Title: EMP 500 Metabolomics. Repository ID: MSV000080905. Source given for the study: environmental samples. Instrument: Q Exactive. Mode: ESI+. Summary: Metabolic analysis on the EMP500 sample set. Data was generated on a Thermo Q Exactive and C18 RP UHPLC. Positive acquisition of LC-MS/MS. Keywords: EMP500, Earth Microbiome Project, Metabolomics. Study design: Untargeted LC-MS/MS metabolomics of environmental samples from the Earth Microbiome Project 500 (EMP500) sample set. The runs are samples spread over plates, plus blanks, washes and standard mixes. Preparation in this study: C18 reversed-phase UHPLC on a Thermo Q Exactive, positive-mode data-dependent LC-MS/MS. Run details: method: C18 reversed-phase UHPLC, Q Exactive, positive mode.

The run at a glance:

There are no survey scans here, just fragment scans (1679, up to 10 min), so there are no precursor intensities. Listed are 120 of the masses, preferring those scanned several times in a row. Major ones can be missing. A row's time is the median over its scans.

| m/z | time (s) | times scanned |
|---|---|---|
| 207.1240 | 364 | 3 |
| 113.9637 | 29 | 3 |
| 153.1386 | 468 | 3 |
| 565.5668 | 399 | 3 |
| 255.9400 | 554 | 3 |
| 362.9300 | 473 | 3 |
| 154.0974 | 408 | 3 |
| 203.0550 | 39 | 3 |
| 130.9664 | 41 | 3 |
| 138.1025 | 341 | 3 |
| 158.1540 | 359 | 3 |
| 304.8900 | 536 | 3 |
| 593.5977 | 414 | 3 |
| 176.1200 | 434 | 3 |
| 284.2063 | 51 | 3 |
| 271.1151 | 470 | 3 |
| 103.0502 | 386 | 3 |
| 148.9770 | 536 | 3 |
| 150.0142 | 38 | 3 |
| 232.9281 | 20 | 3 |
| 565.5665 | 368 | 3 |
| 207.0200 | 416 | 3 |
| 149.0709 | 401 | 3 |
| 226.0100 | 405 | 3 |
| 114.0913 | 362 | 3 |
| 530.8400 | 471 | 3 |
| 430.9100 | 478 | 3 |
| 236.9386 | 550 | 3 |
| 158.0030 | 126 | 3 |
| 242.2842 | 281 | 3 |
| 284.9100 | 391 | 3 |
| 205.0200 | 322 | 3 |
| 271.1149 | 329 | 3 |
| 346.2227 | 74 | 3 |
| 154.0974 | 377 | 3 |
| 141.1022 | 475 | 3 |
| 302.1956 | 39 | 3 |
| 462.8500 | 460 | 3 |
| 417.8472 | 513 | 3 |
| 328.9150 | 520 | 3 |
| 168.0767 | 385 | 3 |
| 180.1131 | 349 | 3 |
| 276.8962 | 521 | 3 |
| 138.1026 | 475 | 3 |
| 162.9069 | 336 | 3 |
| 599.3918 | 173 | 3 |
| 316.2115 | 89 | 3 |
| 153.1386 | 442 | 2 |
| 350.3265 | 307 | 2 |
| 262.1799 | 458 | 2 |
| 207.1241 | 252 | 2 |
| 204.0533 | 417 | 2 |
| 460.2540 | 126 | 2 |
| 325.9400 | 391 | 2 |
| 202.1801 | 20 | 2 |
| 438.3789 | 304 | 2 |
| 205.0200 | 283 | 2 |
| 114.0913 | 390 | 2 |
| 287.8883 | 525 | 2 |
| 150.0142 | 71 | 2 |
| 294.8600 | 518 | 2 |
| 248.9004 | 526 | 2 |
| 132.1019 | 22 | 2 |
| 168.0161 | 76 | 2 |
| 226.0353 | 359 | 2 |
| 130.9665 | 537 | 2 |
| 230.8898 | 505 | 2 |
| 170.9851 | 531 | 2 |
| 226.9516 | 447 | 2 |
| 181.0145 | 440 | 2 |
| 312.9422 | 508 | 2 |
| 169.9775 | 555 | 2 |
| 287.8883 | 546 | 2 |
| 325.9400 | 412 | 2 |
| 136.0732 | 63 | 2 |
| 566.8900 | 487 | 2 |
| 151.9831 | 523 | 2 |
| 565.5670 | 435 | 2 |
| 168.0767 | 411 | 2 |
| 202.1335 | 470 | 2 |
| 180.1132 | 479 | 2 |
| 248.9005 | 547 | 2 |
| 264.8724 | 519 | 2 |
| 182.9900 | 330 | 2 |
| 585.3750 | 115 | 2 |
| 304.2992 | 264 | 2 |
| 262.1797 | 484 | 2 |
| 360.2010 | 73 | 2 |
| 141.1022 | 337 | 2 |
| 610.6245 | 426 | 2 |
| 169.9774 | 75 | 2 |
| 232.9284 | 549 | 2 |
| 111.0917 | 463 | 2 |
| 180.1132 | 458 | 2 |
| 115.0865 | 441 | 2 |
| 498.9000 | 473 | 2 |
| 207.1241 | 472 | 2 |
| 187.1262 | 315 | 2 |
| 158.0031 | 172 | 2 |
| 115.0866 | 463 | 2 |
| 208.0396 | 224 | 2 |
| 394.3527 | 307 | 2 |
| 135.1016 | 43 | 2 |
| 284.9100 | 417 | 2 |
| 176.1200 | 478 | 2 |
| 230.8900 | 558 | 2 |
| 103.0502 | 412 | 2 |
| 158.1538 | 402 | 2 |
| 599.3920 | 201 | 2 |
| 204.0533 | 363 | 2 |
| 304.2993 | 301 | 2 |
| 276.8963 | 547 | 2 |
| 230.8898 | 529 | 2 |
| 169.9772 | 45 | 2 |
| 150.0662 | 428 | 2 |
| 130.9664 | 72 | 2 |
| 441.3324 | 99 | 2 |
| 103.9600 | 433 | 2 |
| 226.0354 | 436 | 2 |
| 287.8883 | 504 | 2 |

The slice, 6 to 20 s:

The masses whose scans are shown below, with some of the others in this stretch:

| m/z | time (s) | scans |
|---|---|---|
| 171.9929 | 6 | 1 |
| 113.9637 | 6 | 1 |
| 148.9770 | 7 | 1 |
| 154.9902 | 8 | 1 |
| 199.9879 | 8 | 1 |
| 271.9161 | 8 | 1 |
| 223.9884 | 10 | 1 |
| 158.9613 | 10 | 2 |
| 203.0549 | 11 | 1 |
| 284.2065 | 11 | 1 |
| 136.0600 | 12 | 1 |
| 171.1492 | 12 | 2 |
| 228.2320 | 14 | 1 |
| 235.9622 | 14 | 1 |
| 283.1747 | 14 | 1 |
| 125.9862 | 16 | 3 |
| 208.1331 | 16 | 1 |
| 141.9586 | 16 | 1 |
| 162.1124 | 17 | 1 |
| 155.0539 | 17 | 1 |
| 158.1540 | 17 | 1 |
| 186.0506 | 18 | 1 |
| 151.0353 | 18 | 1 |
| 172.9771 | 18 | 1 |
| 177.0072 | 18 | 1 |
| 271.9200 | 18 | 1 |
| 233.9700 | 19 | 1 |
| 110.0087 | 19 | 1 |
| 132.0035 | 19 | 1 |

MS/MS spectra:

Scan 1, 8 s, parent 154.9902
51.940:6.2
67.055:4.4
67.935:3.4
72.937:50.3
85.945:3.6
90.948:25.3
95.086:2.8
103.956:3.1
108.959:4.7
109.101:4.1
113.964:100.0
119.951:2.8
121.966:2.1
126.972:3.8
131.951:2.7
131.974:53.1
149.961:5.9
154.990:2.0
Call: Likely inorganic or metal-containing ion. (p = 0.80)

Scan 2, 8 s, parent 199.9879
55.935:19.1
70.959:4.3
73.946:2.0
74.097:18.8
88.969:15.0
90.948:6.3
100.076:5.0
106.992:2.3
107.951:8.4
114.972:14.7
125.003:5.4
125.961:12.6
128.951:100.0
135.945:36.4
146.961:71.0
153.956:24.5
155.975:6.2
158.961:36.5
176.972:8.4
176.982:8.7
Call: Likely inorganic or metal-containing ion. (p = 0.80)

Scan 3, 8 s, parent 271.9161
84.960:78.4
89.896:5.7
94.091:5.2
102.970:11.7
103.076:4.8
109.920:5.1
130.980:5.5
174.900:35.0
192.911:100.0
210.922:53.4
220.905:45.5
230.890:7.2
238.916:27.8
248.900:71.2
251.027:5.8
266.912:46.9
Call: Likely inorganic or metal-containing ion. (p = 0.80)

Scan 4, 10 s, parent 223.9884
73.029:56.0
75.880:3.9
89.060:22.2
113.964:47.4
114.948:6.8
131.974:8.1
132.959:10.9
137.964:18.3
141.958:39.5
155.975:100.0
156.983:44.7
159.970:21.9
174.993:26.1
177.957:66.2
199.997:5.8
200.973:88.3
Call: Likely inorganic or metal-containing ion. (p = 0.80)

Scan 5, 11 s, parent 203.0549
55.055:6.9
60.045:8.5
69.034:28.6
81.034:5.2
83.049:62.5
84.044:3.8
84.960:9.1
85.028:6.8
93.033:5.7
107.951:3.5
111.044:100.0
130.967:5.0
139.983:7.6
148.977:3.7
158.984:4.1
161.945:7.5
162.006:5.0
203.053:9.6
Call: C8H11O6+; most likely C8H10O6 as [M+H]+. No structure assigned. (p = 0.76).
Annotated peaks:
55.055 C4H7+
69.034 C4H5O+
81.034 C5H5O+
83.049 C5H7O+
85.028 C4H5O2+
93.033 C6H5O+
111.044 C6H7O2+
203.053 precursor

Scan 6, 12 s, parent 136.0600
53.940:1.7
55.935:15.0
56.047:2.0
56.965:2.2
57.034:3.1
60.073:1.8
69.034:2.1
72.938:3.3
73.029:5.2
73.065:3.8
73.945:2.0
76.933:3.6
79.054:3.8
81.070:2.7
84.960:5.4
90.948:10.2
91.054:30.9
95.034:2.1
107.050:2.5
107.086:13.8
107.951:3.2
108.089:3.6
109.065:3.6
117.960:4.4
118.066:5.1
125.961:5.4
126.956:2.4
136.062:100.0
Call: Ion formula probably C4H10NO4+. A better scan would help confirm this.

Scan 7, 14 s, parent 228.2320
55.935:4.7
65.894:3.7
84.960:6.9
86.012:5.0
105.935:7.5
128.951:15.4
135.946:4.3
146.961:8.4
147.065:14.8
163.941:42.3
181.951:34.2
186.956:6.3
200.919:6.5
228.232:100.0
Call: Likely inorganic or metal-containing ion. (p = 0.80)

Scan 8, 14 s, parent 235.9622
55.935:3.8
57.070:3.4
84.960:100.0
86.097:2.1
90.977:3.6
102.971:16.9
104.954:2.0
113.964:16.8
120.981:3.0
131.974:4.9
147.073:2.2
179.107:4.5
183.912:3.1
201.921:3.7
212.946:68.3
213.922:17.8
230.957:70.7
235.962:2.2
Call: Likely inorganic or metal-containing ion. (p = 0.80)

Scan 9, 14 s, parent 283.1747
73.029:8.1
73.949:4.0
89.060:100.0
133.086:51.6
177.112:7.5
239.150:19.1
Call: Tentatively Hexaethylene glycol, OCCOCCOCCOCCOCCOCCO (C12H26O7, [M+H]+). (p = 0.60).
Chance of each structure for C12H26O7 [M+H]+:
60% Hexaethylene glycol, OCCOCCOCCOCCOCCOCCO
40% something else
Annotated peaks:
73.029 C3H5O2+
89.060 C4H9O2+
133.086 C6H13O3+
177.112 C8H17O4+
239.150 C10H23O6+

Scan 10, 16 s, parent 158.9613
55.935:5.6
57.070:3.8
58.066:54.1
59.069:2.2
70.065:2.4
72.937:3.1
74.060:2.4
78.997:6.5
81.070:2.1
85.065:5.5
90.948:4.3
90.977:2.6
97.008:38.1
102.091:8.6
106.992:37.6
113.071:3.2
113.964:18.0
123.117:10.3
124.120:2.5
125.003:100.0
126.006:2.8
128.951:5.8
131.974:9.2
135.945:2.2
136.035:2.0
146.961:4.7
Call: Likely salt cluster ion. A better scan would help confirm this. (p = 0.78)

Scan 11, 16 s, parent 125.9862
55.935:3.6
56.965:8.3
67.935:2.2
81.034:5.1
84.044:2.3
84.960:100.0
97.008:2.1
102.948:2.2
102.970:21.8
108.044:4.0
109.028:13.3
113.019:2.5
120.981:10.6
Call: Probably not a sample metabolite as such: calcium adduct ion, CaC3H4NO2+. (p = 0.65)

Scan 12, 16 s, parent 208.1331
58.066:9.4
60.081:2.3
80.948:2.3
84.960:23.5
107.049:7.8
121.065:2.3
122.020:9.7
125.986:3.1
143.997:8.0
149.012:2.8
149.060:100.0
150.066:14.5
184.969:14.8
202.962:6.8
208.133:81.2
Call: The ion is C12H18NO2+. A better scan would help confirm this. (p = 0.98).
Annotated peaks:
58.066 C3H8N+
107.049 C7H7O+
149.060 C9H9O2+
208.133 precursor

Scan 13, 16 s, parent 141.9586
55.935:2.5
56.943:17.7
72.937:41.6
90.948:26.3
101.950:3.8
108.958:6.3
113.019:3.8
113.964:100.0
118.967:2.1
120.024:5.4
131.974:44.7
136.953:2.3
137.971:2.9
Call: Likely inorganic or metal-containing ion. (p = 0.80)

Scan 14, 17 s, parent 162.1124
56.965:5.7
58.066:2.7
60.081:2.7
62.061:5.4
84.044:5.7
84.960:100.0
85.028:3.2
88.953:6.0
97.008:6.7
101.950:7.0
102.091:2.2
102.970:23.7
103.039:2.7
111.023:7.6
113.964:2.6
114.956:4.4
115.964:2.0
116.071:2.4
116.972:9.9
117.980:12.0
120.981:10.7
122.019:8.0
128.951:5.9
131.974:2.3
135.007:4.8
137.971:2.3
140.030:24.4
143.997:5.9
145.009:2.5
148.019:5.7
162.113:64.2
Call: The ion is C7H16NO3+. A better scan would help confirm this. Much of the strong signal is not assigned to this ion.

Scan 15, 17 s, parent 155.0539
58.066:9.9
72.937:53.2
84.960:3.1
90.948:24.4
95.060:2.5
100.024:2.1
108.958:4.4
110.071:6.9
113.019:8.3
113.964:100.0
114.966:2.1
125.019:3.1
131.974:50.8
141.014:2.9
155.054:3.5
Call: Likely inorganic or metal-containing ion. (p = 0.80)

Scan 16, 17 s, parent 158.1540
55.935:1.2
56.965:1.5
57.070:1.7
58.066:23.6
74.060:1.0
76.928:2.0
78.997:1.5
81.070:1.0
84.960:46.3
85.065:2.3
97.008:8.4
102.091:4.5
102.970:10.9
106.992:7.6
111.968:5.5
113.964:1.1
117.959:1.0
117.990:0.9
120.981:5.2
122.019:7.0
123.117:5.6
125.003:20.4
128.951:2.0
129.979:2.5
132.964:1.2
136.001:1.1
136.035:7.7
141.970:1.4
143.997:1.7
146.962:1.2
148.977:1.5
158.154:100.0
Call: Ion formula probably C9H20NO+.

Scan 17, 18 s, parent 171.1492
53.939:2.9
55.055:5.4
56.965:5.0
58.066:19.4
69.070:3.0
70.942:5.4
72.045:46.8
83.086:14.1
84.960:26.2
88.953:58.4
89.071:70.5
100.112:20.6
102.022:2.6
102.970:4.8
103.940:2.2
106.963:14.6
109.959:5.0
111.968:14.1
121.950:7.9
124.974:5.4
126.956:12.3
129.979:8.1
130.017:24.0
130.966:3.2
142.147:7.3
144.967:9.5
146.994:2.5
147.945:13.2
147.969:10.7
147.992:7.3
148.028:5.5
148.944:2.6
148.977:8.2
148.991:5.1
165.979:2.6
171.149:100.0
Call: Ion formula probably C9H19N2O+.

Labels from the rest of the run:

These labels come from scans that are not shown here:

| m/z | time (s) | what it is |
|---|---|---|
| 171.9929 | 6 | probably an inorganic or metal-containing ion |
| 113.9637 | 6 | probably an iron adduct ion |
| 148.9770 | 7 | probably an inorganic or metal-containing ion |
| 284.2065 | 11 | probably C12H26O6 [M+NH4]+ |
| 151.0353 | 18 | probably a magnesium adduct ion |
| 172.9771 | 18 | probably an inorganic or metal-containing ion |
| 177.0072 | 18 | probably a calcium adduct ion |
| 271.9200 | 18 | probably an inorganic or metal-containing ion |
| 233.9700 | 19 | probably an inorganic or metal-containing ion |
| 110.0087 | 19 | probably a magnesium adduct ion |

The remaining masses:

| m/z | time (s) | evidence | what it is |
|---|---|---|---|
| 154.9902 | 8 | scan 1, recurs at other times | probably an inorganic or metal-containing ion (perhaps background, or a peak's tail) |
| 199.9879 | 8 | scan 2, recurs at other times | probably an inorganic or metal-containing ion (perhaps background, or a peak's tail) |
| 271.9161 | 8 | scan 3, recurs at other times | probably an inorganic or metal-containing ion (perhaps background, or a peak's tail) |
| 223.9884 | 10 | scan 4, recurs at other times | probably an inorganic or metal-containing ion (perhaps background, or a peak's tail) |
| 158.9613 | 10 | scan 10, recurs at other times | probably a salt cluster ion (perhaps background, or a peak's tail) |
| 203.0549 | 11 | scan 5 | probably C8H10O6 [M+H]+ |
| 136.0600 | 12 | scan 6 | tentatively C4H10NO4+ |
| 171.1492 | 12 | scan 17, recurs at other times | tentatively C9H19N2O+ (perhaps background, or a peak's tail) |
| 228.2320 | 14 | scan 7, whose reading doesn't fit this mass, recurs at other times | unknown (perhaps background, or a peak's tail) |
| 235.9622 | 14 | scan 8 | probably an inorganic or metal-containing ion |
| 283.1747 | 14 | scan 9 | tentatively Hexaethylene glycol, C12H26O7 [M+H]+, usually a lab contaminant |
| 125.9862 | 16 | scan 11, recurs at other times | probably a calcium adduct ion (perhaps background, or a peak's tail) |
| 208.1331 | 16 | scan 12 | probably C12H18NO2+ |
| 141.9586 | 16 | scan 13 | probably an inorganic or metal-containing ion |
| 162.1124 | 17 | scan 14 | probably C7H16NO3+ (the spectrum may be mixed) |
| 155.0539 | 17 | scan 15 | probably an inorganic or metal-containing ion |
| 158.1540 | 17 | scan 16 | tentatively C9H20NO+ |
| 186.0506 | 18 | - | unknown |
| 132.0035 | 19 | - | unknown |